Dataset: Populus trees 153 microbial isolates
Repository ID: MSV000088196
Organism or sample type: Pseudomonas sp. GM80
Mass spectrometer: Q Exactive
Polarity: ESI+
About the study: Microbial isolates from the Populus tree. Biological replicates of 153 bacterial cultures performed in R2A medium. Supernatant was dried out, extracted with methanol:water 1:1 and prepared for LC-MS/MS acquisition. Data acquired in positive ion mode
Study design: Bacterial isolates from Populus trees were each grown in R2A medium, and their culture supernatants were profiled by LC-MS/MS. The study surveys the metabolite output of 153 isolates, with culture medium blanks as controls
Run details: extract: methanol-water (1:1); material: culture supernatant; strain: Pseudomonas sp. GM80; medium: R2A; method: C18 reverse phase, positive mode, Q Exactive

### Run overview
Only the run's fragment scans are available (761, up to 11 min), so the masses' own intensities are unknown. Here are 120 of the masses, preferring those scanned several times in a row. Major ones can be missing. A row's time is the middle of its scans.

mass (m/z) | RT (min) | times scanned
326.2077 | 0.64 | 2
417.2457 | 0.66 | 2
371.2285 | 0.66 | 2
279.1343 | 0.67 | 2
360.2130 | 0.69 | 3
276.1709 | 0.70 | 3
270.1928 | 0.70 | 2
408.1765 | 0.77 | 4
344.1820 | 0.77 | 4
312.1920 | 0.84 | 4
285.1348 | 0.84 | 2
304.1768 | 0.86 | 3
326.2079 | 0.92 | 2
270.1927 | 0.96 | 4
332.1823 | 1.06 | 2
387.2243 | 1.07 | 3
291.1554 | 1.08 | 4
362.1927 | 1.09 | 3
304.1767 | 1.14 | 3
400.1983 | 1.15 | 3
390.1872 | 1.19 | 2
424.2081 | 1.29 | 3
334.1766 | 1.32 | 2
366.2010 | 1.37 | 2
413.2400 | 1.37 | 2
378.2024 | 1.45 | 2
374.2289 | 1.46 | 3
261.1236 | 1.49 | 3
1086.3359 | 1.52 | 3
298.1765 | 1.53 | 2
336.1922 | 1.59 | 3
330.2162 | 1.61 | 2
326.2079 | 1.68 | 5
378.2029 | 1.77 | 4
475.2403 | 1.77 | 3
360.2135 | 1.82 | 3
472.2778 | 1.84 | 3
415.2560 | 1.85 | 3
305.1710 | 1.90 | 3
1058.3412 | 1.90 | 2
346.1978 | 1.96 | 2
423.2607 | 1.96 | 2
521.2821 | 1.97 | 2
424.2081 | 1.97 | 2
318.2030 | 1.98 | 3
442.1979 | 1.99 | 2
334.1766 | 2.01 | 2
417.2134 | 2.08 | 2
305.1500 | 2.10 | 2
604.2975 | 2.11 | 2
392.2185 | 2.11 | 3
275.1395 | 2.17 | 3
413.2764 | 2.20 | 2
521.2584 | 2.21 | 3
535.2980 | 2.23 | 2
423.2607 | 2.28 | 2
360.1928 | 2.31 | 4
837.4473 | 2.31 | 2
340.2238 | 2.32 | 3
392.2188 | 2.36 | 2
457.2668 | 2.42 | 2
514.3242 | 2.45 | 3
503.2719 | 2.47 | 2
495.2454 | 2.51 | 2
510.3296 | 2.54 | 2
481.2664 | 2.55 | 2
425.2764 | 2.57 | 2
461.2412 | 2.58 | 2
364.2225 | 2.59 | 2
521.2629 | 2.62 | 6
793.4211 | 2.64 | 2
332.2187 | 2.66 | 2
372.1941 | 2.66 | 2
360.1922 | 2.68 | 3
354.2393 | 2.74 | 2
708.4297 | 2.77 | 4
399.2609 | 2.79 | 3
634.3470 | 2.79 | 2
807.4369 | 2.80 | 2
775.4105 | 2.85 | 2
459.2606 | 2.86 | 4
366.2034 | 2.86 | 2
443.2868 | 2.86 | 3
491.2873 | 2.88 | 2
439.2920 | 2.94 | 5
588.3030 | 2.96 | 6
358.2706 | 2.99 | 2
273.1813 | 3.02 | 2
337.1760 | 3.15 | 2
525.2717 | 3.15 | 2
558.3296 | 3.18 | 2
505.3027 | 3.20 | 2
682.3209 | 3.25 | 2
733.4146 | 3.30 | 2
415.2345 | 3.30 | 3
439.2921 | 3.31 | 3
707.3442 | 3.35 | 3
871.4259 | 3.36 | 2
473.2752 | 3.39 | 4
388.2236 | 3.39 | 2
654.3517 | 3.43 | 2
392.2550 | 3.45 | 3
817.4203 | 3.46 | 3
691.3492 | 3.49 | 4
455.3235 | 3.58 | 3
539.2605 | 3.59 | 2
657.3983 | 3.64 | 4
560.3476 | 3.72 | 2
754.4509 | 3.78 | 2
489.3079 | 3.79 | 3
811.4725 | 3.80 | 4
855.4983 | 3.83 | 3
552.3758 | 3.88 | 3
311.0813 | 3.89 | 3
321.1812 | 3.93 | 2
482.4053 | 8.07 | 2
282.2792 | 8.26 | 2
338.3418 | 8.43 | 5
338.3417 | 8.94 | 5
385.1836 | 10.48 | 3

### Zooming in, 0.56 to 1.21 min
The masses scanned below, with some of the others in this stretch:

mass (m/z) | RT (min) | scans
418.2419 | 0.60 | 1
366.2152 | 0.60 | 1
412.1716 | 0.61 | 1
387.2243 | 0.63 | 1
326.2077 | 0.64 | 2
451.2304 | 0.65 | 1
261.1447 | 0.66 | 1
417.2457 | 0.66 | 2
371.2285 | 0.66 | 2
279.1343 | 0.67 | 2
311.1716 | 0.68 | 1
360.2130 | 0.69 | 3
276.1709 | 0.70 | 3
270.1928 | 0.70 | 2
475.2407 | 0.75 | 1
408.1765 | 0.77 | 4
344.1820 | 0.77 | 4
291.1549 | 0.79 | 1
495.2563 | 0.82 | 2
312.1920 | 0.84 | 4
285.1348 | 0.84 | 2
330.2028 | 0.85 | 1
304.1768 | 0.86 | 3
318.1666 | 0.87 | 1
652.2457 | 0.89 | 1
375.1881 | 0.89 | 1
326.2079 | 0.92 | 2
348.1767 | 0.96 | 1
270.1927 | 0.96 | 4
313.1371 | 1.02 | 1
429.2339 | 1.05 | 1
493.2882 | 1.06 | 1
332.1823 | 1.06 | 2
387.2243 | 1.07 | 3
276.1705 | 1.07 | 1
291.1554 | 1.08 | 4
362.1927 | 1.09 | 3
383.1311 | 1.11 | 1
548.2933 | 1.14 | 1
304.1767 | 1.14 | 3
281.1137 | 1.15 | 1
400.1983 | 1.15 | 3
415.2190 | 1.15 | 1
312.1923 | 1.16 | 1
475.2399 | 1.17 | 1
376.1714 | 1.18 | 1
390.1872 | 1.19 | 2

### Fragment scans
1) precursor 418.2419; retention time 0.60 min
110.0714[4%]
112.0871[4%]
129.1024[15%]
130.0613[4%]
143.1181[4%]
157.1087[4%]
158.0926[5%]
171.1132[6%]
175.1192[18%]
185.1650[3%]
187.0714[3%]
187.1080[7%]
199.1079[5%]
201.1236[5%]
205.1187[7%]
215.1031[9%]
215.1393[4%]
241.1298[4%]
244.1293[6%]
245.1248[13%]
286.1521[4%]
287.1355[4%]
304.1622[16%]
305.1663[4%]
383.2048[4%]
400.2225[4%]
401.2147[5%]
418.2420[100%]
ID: Precursor loses NH3 to 401.2147, H2O + NH3 to 383.2048. By mass alone: 171.1132 C8H15N2O2+, 158.0926 C6H12N3O2+, 157.1087 C6H13N4O+, 143.1181 C7H15N2O+, 112.0871 C5H10N3+, 110.0714 C5H8N3+. Commonly read as 110.0714 (histidine immonium), though other structures fit. Formula candidates: C16H32N7O6+ 0.30.

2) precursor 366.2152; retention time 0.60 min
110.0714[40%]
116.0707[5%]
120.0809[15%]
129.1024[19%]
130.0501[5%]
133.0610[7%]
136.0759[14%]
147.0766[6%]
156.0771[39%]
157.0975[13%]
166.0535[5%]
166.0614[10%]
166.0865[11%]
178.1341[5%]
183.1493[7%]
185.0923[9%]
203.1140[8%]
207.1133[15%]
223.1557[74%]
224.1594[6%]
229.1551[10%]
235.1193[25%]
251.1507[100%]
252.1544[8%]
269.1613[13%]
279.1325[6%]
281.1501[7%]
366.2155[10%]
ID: Likely formula C17H27N5O4 ([M+H]+, ion C17H28N5O4+).
Peak formulas, by exact mass: 366.2155 = C17H28N5O4+ precursor; 281.1501 = C14H21N2O4+ (loss of C3H7N3); 269.1613 = C12H21N4O3+ (loss of C5H7NO); 251.1507 = C12H19N4O2+ (loss of C5H9NO2); 235.1193 = C11H15N4O2+ (loss of C6H13NO2); 229.1551 = C11H21N2O3+ (loss of C6H7N3O); 223.1557 = C11H19N4O+ (loss of C6H9NO3); 207.1133 = C11H15N2O2+ (loss of C6H13N3O2); 203.1140 = C7H15N4O3+ (loss of C10H13NO); 185.0923 = C8H13N2O3+ (loss of C9H15N3O); 183.1493 = C10H19N2O+ (loss of C7H9N3O3); 178.1341 = C10H16N3+ (loss of C7H12N2O4); 166.0865 = C9H12NO2+; 166.0614 = C7H8N3O2+; 157.0975 = C7H13N2O2+; 156.0771 = C6H10N3O2+; 147.0766 = C5H11N2O3+; 133.0610 = C4H9N2O3+; 130.0501 = C5H8NO3+; 116.0707 = C5H10NO2+; 110.0714 = C5H8N3+

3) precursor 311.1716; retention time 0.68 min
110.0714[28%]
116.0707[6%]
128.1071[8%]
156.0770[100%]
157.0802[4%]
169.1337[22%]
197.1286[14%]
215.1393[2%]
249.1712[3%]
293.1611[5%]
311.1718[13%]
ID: Likely formula C14H22N4O4 ([M+H]+, ion C14H23N4O4+). Likely class: Carboxylic acids and derivatives.
Peak formulas, by exact mass: 311.1718 = C14H23N4O4+ precursor; 293.1611 = C14H21N4O3+ (loss of H2O); 197.1286 = C10H17N2O2+ (loss of C4H6N2O2); 169.1337 = C9H17N2O+ (loss of C5H6N2O3); 156.0770 = C6H10N3O2+ (loss of C8H13NO2); 128.1071 = C7H14NO+ (loss of C7H9N3O3); 116.0707 = C5H10NO2+ (loss of C9H13N3O2); 110.0714 = C5H8N3+

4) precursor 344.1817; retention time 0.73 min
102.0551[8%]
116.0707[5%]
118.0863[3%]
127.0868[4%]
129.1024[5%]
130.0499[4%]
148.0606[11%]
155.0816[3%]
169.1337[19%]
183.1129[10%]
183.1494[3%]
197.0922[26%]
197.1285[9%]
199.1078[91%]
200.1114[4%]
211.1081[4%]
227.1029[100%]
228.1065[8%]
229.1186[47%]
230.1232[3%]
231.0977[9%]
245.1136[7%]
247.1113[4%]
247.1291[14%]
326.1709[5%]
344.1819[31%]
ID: Likely formula C15H25N3O6 ([M+H]+, ion C15H26N3O6+). Likely class: Carboxylic acids and derivatives.
Peak formulas, by exact mass: 344.1819 = C15H26N3O6+ precursor; 326.1709 = C15H24N3O5+ (loss of H2O); 247.1291 = C10H19N2O5+ (loss of C5H7NO); 245.1136 = C10H17N2O5+ (loss of C5H9NO); 231.0977 = C9H15N2O5+ (loss of C6H11NO); 229.1186 = C10H17N2O4+ (loss of C5H9NO2); 227.1029 = C10H15N2O4+ (loss of C5H11NO2); 199.1078 = C9H15N2O3+ (loss of C6H11NO3); 197.1285 = C10H17N2O2+ (loss of C5H9NO4); 197.0922 = C9H13N2O3+ (loss of C6H13NO3); 183.1129 = C9H15N2O2+ (loss of C6H11NO4); 169.1337 = C9H17N2O+ (loss of C6H9NO5); 148.0606 = C5H10NO4+ (loss of C10H16N2O2); 127.0868 = C6H11N2O+; 116.0707 = C5H10NO2+; 102.0551 = C4H8NO2+
Candidates for C15H25N3O6 [M+H]+, with the chance of each: Pro-Glu-Val, CC(C)C(NC(=O)C(CCC(=O)O)NC(=O)C1CCCN1)C(=O)O: 0.43; none of these: 0.57

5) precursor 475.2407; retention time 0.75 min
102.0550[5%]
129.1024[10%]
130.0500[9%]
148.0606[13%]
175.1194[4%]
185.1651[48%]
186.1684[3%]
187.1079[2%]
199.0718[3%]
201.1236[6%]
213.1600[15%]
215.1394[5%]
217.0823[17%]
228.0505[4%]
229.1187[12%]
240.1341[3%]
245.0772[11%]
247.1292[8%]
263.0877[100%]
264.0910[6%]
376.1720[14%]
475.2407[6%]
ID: Likely formula C20H34N4O9 ([M+H]+, ion C20H35N4O9+). Likely class: Polypeptides.
Peak formulas, by exact mass: 475.2407 = C20H35N4O9+ precursor; 376.1720 = C15H26N3O8+ (loss of C5H9NO); 263.0877 = C9H15N2O7+; 247.1292 = C10H19N2O5+; 245.0772 = C9H13N2O6+; 229.1187 = C10H17N2O4+; 217.0823 = C8H13N2O5+; 215.1394 = C10H19N2O3+; 213.1600 = C11H21N2O2+; 201.1236 = C9H17N2O3+; 185.1651 = C10H21N2O+; 148.0606 = C5H10NO4+; 130.0500 = C5H8NO3+; 102.0550 = C4H8NO2+

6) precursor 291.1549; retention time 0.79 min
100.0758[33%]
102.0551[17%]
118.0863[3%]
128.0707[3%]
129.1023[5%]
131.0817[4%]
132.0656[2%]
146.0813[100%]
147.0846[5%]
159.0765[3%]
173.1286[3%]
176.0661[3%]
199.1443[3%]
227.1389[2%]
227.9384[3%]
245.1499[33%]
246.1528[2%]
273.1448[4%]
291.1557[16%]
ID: Ion formula C12H23N2O6+; adduct and structure open. Likely class: Carboxylic acids and derivatives.
Peak formulas, by exact mass: 291.1557 = C12H23N2O6+ precursor; 273.1448 = C12H21N2O5+ (loss of H2O); 245.1499 = C11H21N2O4+ (loss of CH2O2); 146.0813 = C6H12NO3+ (loss of C6H11NO3); 102.0551 = C4H8NO2+ (loss of C8H15NO4); 100.0758 = C5H10NO+ (loss of C7H13NO5)

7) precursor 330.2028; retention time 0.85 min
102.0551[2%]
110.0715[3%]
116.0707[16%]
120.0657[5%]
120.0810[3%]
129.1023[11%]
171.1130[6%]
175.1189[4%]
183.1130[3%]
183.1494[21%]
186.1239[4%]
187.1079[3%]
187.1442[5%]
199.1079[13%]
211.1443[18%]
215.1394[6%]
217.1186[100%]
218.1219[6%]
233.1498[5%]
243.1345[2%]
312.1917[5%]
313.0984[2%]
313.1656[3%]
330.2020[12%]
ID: Likely formula C15H27N3O5 ([M+H]+, ion C15H28N3O5+). Likely class: Carboxylic acids and derivatives.
Peak formulas, by exact mass: 330.2020 = C15H28N3O5+ precursor; 312.1917 = C15H26N3O4+ (loss of H2O); 233.1498 = C10H21N2O4+ (loss of C5H7NO); 217.1186 = C9H17N2O4+ (loss of C6H11NO); 215.1394 = C10H19N2O3+ (loss of C5H9NO2); 211.1443 = C11H19N2O2+ (loss of C4H9NO3); 199.1079 = C9H15N2O3+ (loss of C6H13NO2); 187.1442 = C9H19N2O2+ (loss of C6H9NO3); 186.1239 = C8H16N3O2+ (loss of C7H12O3); 183.1494 = C10H19N2O+ (loss of C5H9NO4); 171.1130 = C8H15N2O2+ (loss of C7H13NO3); 116.0707 = C5H10NO2+
Candidates for C15H27N3O5 [M+H]+, with the chance of each: Ile-Pro-Thr, CCC(C)C(N)C(=O)N1CCCC1C(=O)NC(C(=O)O)C(C)O: 0.24; Leu-Pro-Thr, CC(C)CC(N)C(=O)N1CCCC1C(=O)NC(C(=O)O)C(C)O: 0.08; none of these: 0.68

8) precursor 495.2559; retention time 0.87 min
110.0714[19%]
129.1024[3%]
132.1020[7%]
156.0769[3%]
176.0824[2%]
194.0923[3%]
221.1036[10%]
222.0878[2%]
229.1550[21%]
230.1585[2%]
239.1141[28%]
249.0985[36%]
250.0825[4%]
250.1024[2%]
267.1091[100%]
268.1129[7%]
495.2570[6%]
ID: Ion formula C22H35N6O7+; adduct and structure open.
Peak formulas, by exact mass: 495.2570 = C22H35N6O7+ precursor; 267.1091 = C11H15N4O4+; 250.0825 = C11H12N3O4+; 249.0985 = C11H13N4O3+; 239.1141 = C10H15N4O3+; 229.1550 = C11H21N2O3+; 221.1036 = C10H13N4O2+; 132.1020 = C6H14NO2+; 110.0714 = C5H8N3+

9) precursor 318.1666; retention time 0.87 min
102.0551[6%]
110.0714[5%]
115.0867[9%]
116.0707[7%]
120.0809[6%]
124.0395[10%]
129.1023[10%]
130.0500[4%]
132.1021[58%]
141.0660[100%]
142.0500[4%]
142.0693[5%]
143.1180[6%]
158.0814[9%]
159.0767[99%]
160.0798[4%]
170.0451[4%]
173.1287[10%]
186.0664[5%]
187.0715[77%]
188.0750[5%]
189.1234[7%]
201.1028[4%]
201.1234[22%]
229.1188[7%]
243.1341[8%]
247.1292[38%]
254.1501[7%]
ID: Likely formula C13H23N3O6 ([M+H]+, ion C13H24N3O6+).
Peak formulas, by exact mass: 254.1501 = C12H20N3O3+ (loss of CH2O2 + H2O); 247.1292 = C10H19N2O5+ (loss of C3H5NO); 243.1341 = C11H19N2O4+ (loss of C2H5NO2); 229.1188 = C10H17N2O4+ (loss of C3H7NO2); 201.1234 = C9H17N2O3+ (loss of C4H7NO3); 189.1234 = C8H17N2O3+ (loss of C5H7NO3); 187.0715 = C7H11N2O4+ (loss of C6H13NO2); 186.0664 = C10H8N3O+; 173.1287 = C8H17N2O2+ (loss of C5H7NO4); 170.0451 = C7H8NO4+ (loss of C6H16N2O2); 159.0767 = C6H11N2O3+ (loss of C7H13NO3); 158.0814 = C7H12NO3+ (loss of C6H12N2O3); 143.1180 = C7H15N2O+ (loss of C6H9NO5); 141.0660 = C6H9N2O2+ (loss of C7H15NO4); 132.1021 = C6H14NO2+ (loss of C7H10N2O4); 124.0395 = C6H6NO2+ (loss of C7H18N2O4); 116.0707 = C5H10NO2+; 115.0867 = C5H11N2O+; 110.0714 = C5H8N3+; 102.0551 = C4H8NO2+

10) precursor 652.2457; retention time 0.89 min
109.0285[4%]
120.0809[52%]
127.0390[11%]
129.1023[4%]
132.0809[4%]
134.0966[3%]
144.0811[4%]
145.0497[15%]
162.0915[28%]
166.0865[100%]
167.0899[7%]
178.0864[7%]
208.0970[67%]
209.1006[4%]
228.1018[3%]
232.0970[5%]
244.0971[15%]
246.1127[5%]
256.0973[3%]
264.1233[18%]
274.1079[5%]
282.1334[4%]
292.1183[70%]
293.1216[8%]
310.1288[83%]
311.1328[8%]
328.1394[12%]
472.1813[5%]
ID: Likely formula C27H41NO17 ([M+H]+, ion C27H42NO17+).
Peak formulas, by exact mass: 472.1813 = C21H30NO11+ (loss of C6H12O6); 328.1394 = C15H22NO7+; 310.1288 = C15H20NO6+; 292.1183 = C15H18NO5+; 274.1079 = C15H16NO4+; 264.1233 = C14H18NO4+; 246.1127 = C14H16NO3+; 244.0971 = C14H14NO3+; 232.0970 = C13H14NO3+; 208.0970 = C11H14NO3+; 178.0864 = C10H12NO2+; 166.0865 = C9H12NO2+; 162.0915 = C10H12NO+; 145.0497 = C6H9O4+; 144.0811 = C10H10N+; 127.0390 = C6H7O3+; 109.0285 = C6H5O2+

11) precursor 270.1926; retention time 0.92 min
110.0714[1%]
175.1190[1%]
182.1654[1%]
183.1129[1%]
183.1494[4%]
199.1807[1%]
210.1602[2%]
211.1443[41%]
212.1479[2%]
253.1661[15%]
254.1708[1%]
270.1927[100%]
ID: Likely formula C12H23N5O2 ([M+H]+, ion C12H24N5O2+). Likely class: Carboxylic acids and derivatives.
Peak formulas, by exact mass: 270.1927 = C12H24N5O2+ precursor; 253.1661 = C12H21N4O2+ (loss of NH3); 211.1443 = C11H19N2O2+ (loss of CH5N3); 210.1602 = C11H20N3O+ (loss of CH4N2O); 183.1494 = C10H19N2O+ (loss of C2H5N3O)
Candidates for C12H23N5O2 [M+H]+, with the chance of each: cyclo(L-Leu-Arg), CC(C)CC1NC(=O)C(CCCNC(=N)N)NC1=O: 0.42; CCC(C)C1NC(=O)C(CCCNC(=N)N)NC1=O (in silico): 0.04; none of these: 0.54

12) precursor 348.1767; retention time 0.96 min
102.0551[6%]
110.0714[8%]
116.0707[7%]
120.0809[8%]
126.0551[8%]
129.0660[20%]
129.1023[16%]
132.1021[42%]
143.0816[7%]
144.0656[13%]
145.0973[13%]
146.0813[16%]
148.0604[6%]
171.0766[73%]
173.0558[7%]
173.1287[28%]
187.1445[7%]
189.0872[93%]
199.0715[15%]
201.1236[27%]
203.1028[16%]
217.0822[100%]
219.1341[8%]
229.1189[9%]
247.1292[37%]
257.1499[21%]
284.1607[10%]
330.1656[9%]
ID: Likely formula C14H25N3O7 ([M+H]+, ion C14H26N3O7+).
Peak formulas, by exact mass: 330.1656 = C14H24N3O6+ (loss of H2O); 284.1607 = C13H22N3O4+ (loss of CH2O2 + H2O); 257.1499 = C12H21N2O4+ (loss of C2H5NO3); 247.1292 = C10H19N2O5+ (loss of C4H7NO2); 229.1189 = C10H17N2O4+ (loss of C4H9NO3); 219.1341 = C9H19N2O4+ (loss of C5H7NO3); 217.0822 = C8H13N2O5+ (loss of C6H13NO2); 203.1028 = C8H15N2O4+ (loss of C6H11NO3); 201.1236 = C9H17N2O3+ (loss of C5H9NO4); 199.0715 = C8H11N2O4+ (loss of C6H15NO3); 189.0872 = C7H13N2O4+ (loss of C7H13NO3); 187.1445 = C9H19N2O2+ (loss of C5H7NO5); 173.1287 = C8H17N2O2+ (loss of C6H9NO5); 173.0558 = C6H9N2O4+ (loss of C8H17NO3); 171.0766 = C7H11N2O3+ (loss of C7H15NO4); 148.0604 = C5H10NO4+; 146.0813 = C6H12NO3+; 145.0973 = C6H13N2O2+; 144.0656 = C6H10NO3+; 143.0816 = C6H11N2O2+; 132.1021 = C6H14NO2+; 129.0660 = C5H9N2O2+; 126.0551 = C6H8NO2+; 116.0707 = C5H10NO2+; 110.0714 = C5H8N3+; 102.0551 = C4H8NO2+

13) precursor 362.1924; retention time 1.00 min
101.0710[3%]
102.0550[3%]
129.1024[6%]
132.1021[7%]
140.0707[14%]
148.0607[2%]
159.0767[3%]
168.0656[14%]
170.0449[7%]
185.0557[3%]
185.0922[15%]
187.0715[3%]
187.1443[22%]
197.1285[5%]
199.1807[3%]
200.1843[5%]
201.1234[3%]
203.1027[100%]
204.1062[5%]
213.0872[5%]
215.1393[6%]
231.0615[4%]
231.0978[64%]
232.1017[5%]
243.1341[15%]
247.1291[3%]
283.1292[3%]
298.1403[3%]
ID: Likely formula C15H27N3O7 ([M+H]+, ion C15H28N3O7+).
Peak formulas, by exact mass: 243.1341 = C11H19N2O4+ (loss of C4H9NO3); 231.0978 = C9H15N2O5+ (loss of C6H13NO2); 215.1393 = C10H19N2O3+ (loss of C5H9NO4); 213.0872 = C9H13N2O4+ (loss of C6H15NO3); 203.1027 = C8H15N2O4+ (loss of C7H13NO3); 197.1285 = C10H17N2O2+ (loss of C5H11NO5); 187.1443 = C9H19N2O2+ (loss of C6H9NO5); 185.0922 = C8H13N2O3+ (loss of C7H15NO4); 170.0449 = C7H8NO4+ (loss of C8H20N2O3); 168.0656 = C8H10NO3+ (loss of C7H18N2O4); 140.0707 = C7H10NO2+; 132.1021 = C6H14NO2+

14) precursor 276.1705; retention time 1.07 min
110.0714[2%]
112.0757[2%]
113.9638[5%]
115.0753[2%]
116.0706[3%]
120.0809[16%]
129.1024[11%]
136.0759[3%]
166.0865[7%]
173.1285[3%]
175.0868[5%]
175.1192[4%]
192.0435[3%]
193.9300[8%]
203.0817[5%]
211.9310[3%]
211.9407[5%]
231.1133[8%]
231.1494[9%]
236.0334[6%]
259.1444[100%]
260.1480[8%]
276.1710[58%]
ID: Ion formula C15H22N3O2+; adduct and structure open. Likely class: Carboxylic acids and derivatives.
Peak formulas, by exact mass: 276.1710 = C15H22N3O2+ precursor; 259.1444 = C15H19N2O2+ (loss of NH3); 231.1494 = C14H19N2O+ (loss of CH3NO); 231.1133 = C13H15N2O2+ (loss of C2H7N); 203.0817 = C11H11N2O2+ (loss of C4H11N); 175.0868 = C10H11N2O+ (loss of C5H11NO); 166.0865 = C9H12NO2+ (loss of C6H10N2)
Candidates for C15H21N3O2 [M+H]+, with the chance of each: 3-(4-aminobutyl)-6-benzylpiperazine-2,5-dione, NCCCCC1NC(=O)C(Cc2ccccc2)NC1=O: 0.39; none of these: 0.61

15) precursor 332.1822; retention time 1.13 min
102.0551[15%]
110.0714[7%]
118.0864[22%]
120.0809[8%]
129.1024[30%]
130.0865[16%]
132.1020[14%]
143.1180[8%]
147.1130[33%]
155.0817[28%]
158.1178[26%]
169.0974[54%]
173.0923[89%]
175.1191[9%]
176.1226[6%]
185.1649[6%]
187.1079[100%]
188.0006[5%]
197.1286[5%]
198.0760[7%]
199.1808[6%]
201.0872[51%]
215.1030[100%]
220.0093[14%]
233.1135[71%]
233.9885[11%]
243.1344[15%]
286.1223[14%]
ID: Likely formula C14H25N3O6 ([M+H]+, ion C14H26N3O6+).
Peak formulas, by exact mass: 243.1344 = C11H19N2O4+ (loss of C3H7NO2); 233.1135 = C9H17N2O5+ (loss of C5H9NO); 215.1030 = C9H15N2O4+ (loss of C5H11NO2); 201.0872 = C8H13N2O4+ (loss of C6H13NO2); 199.1808 = C11H23N2O+ (loss of C3H3NO5); 198.0760 = C9H12NO4+ (loss of C5H14N2O2); 197.1286 = C10H17N2O2+ (loss of C4H9NO4); 187.1079 = C8H15N2O3+ (loss of C6H11NO3); 185.1649 = C10H21N2O+ (loss of C4H5NO5); 173.0923 = C7H13N2O3+ (loss of C7H13NO3); 169.0974 = C8H13N2O2+ (loss of C6H13NO4); 158.1178 = C8H16NO2+ (loss of C6H10N2O4); 155.0817 = C7H11N2O2+ (loss of C7H15NO4); 147.1130 = C6H15N2O2+ (loss of C8H11NO4); 143.1180 = C7H15N2O+ (loss of C7H11NO5); 132.1020 = C6H14NO2+; 130.0865 = C6H12NO2+; 118.0864 = C5H12NO2+; 110.0714 = C5H8N3+; 102.0551 = C4H8NO2+

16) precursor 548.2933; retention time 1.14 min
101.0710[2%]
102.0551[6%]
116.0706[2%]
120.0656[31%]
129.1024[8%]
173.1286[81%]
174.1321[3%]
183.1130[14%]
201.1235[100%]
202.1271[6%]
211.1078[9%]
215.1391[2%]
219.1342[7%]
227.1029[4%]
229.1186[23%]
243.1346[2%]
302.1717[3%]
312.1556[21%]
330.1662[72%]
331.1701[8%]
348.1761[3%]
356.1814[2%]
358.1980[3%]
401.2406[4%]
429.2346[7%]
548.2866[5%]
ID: Likely formula C23H41N5O10 ([M+H]+, ion C23H42N5O10+).
Peak formulas, by exact mass: 548.2866 = C23H42N5O10+ precursor; 429.2346 = C19H33N4O7+ (loss of C4H9NO3); 401.2406 = C18H33N4O6+ (loss of C5H9NO4); 330.1662 = C14H24N3O6+; 312.1556 = C14H22N3O5+; 229.1186 = C10H17N2O4+; 219.1342 = C9H19N2O4+; 211.1078 = C10H15N2O3+; 201.1235 = C9H17N2O3+; 183.1130 = C9H15N2O2+; 173.1286 = C8H17N2O2+; 102.0551 = C4H8NO2+
Candidates for C23H41N5O10 [M+H]+, with the chance of each: CC(C)C(NC(=O)C(CCC(=O)O)NC(=O)C(NC(=O)C(N)C(C)O)C(C)C)C(=O)NC(C(=O)O)C(C)O (in silico): 0.11; none of these: 0.89

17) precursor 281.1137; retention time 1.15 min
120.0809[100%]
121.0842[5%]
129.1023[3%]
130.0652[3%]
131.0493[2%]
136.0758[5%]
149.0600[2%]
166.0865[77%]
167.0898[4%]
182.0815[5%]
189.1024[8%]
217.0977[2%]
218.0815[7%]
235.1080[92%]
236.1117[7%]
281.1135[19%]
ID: Formula C13H16N2O5, ion [M+H]+. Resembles Asp-Phe (NC(CC(=O)O)C(=O)NC(Cc1ccccc1)C(=O)O) but not peak for peak; possibly an isomer. (Organic acids and derivatives / Carboxylic acids and derivatives).
Peak formulas, by exact mass: 281.1135 = C13H17N2O5+ precursor; 235.1080 = C12H15N2O3+ (loss of CH2O2); 217.0977 = C12H13N2O2+ (loss of CH2O2 + H2O); 166.0865 = C9H12NO2+ (loss of C4H5NO3); 149.0600 = C9H9O2+ (loss of C4H8N2O3); 131.0493 = C9H7O+ (loss of C4H10N2O4); 130.0652 = C9H8N+ (loss of C4H9NO5)

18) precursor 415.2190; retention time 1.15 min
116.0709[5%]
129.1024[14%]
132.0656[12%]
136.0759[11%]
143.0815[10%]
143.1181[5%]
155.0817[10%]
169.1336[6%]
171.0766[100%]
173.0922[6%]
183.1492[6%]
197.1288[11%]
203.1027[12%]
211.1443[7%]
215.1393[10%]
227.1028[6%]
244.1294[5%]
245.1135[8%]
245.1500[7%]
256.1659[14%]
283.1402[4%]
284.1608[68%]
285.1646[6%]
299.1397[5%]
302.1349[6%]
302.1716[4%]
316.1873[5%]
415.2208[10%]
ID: Likely formula C18H30N4O7 ([M+H]+, ion C18H31N4O7+).
Peak formulas, by exact mass: 415.2208 = C18H31N4O7+ precursor; 316.1873 = C14H26N3O5+ (loss of C4H5NO2); 302.1716 = C13H24N3O5+ (loss of C5H7NO2); 302.1349 = C12H20N3O6+ (loss of C6H11NO); 299.1397 = C17H19N2O3+; 284.1608 = C13H22N3O4+ (loss of C5H9NO3); 256.1659 = C12H22N3O3+ (loss of C6H9NO4); 245.1500 = C11H21N2O4+ (loss of C7H10N2O3); 245.1135 = C10H17N2O5+ (loss of C8H14N2O2); 244.1294 = C10H18N3O4+ (loss of C8H13NO3); 227.1028 = C10H15N2O4+ (loss of C8H16N2O3); 215.1393 = C10H19N2O3+; 211.1443 = C11H19N2O2+; 203.1027 = C8H15N2O4+; 197.1288 = C10H17N2O2+; 183.1492 = C10H19N2O+; 173.0922 = C7H13N2O3+; 171.0766 = C7H11N2O3+; 169.1336 = C9H17N2O+; 155.0817 = C7H11N2O2+; 143.1181 = C7H15N2O+; 143.0815 = C6H11N2O2+; 132.0656 = C5H10NO3+; 116.0709 = C5H10NO2+

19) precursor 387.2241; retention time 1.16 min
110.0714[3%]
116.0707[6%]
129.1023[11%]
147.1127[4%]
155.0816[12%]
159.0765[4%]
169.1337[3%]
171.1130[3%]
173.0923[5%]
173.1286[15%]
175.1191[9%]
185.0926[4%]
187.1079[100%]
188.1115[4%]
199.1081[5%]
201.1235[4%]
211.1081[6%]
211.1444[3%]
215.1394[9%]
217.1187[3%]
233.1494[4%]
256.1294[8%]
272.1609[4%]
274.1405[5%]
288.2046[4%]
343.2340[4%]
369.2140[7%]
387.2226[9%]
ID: Likely formula C17H30N4O6 ([M+H]+, ion C17H31N4O6+).
Peak formulas, by exact mass: 387.2226 = C17H31N4O6+ precursor; 369.2140 = C17H29N4O5+ (loss of H2O); 274.1405 = C11H20N3O5+ (loss of C6H11NO); 272.1609 = C12H22N3O4+ (loss of C5H9NO2); 256.1294 = C11H18N3O4+ (loss of C6H13NO2); 215.1394 = C10H19N2O3+ (loss of C7H12N2O3); 211.1081 = C10H15N2O3+ (loss of C7H16N2O3); 201.1235 = C9H17N2O3+ (loss of C8H14N2O3); 199.1081 = C9H15N2O3+ (loss of C8H16N2O3); 187.1079 = C8H15N2O3+; 185.0926 = C8H13N2O3+; 175.1191 = C6H15N4O2+; 173.1286 = C8H17N2O2+; 173.0923 = C7H13N2O3+; 159.0765 = C6H11N2O3+; 155.0816 = C7H11N2O2+; 116.0707 = C5H10NO2+

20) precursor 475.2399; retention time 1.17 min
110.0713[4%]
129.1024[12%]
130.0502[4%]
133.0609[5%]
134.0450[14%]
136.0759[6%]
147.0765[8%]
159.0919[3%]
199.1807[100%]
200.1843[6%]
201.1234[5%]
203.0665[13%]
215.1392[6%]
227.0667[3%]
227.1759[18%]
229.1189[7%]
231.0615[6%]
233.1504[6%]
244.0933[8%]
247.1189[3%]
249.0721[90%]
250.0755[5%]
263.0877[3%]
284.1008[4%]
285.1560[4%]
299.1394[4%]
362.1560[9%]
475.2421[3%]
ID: Likely formula C20H34N4O9 ([M+H]+, ion C20H35N4O9+).
Peak formulas, by exact mass: 475.2421 = C20H35N4O9+ precursor; 362.1560 = C14H24N3O8+ (loss of C6H11NO); 285.1560 = C12H21N4O4+ (loss of C8H14O5); 249.0721 = C8H13N2O7+; 244.0933 = C9H14N3O5+; 233.1504 = C10H21N2O4+; 231.0615 = C8H11N2O6+; 229.1189 = C10H17N2O4+; 227.1759 = C12H23N2O2+; 215.1392 = C10H19N2O3+; 203.0665 = C7H11N2O5+; 201.1234 = C9H17N2O3+; 199.1807 = C11H23N2O+; 147.0765 = C5H11N2O3+; 134.0450 = C4H8NO4+; 133.0609 = C4H9N2O3+; 110.0713 = C5H8N3+

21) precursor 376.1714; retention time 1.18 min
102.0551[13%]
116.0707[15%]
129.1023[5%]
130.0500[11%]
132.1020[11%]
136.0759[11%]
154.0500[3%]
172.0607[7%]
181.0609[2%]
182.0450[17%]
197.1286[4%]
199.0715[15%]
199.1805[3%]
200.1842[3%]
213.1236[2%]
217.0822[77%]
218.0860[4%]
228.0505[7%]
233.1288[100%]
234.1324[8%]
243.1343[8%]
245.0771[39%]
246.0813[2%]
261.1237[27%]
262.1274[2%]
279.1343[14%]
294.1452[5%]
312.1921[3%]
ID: Likely formula C15H25N3O8 ([M+H]+, ion C15H26N3O8+).
Peak formulas, by exact mass: 294.1452 = C14H20N3O4+; 279.1343 = C14H19N2O4+; 261.1237 = C14H17N2O3+; 245.0771 = C9H13N2O6+ (loss of C6H13NO2); 243.1343 = C11H19N2O4+ (loss of C4H7NO4); 233.1288 = C13H17N2O2+; 228.0505 = C9H10NO6+ (loss of C6H16N2O2); 217.0822 = C8H13N2O5+ (loss of C7H13NO3); 199.0715 = C8H11N2O4+ (loss of C7H15NO4); 182.0450 = C8H8NO4+ (loss of C7H18N2O4); 172.0607 = C7H10NO4+; 132.1020 = C6H14NO2+; 130.0500 = C5H8NO3+; 116.0707 = C5H10NO2+; 102.0551 = C4H8NO2+

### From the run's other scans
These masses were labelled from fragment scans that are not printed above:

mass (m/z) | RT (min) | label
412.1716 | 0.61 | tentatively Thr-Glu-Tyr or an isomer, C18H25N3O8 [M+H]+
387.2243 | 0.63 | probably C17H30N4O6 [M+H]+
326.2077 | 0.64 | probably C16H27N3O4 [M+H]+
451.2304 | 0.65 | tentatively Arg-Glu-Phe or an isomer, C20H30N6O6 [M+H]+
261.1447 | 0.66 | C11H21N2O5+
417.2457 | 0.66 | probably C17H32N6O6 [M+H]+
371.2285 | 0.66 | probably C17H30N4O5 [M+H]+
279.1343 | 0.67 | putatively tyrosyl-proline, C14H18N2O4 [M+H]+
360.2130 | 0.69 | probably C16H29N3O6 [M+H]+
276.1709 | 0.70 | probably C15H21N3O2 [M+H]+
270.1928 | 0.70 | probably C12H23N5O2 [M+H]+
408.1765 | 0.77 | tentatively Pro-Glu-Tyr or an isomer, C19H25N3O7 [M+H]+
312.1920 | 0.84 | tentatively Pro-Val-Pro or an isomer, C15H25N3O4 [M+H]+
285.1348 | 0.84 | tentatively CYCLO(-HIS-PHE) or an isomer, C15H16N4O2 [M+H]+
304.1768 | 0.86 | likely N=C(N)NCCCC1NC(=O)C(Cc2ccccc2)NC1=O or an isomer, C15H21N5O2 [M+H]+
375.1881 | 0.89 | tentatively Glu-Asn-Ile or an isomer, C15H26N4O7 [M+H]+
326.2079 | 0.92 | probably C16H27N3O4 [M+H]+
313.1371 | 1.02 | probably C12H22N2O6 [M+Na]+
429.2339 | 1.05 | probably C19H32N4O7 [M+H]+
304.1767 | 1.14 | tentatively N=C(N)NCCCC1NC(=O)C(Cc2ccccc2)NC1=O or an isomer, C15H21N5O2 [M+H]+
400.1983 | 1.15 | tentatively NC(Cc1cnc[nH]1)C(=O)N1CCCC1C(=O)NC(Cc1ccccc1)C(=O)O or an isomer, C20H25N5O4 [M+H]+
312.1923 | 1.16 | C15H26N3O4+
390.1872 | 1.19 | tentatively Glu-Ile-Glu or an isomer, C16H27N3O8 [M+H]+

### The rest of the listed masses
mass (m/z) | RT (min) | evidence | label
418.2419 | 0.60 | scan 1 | no label
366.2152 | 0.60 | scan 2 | probably C17H27N5O4 [M+H]+
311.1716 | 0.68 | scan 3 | probably C14H22N4O4 [M+H]+
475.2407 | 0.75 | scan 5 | probably C20H34N4O9 [M+H]+
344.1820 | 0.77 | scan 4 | probably C15H25N3O6 [M+H]+
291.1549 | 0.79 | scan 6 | C12H23N2O6+
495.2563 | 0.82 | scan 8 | C22H35N6O7+
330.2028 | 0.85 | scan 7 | probably C15H27N3O5 [M+H]+
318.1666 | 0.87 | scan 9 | probably C13H23N3O6 [M+H]+
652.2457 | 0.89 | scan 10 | probably C27H41NO17 [M+H]+
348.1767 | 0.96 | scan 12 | probably C14H25N3O7 [M+H]+
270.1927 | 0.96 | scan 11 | probably C12H23N5O2 [M+H]+
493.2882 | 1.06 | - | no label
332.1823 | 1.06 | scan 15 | probably C14H25N3O6 [M+H]+
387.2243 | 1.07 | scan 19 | probably C17H30N4O6 [M+H]+
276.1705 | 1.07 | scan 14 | C15H22N3O2+
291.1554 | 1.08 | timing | probably [M+H]+ of the molecule that gives 313.1371 (C12H22N2O6)
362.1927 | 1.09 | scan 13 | probably C15H27N3O7 [M+H]+
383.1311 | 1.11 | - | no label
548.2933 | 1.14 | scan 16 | probably C23H41N5O10 [M+H]+
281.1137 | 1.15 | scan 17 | tentatively Asp-Phe or an isomer, C13H16N2O5 [M+H]+
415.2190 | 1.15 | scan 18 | probably C18H30N4O7 [M+H]+
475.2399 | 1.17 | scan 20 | probably C20H34N4O9 [M+H]+
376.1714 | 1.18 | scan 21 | probably C15H25N3O8 [M+H]+

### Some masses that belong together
- At 1.02 min, 2 masses probably come from one molecule, C12H22N2O6: 313.1371 [M+Na]+ and 291.1554 [M+H]+.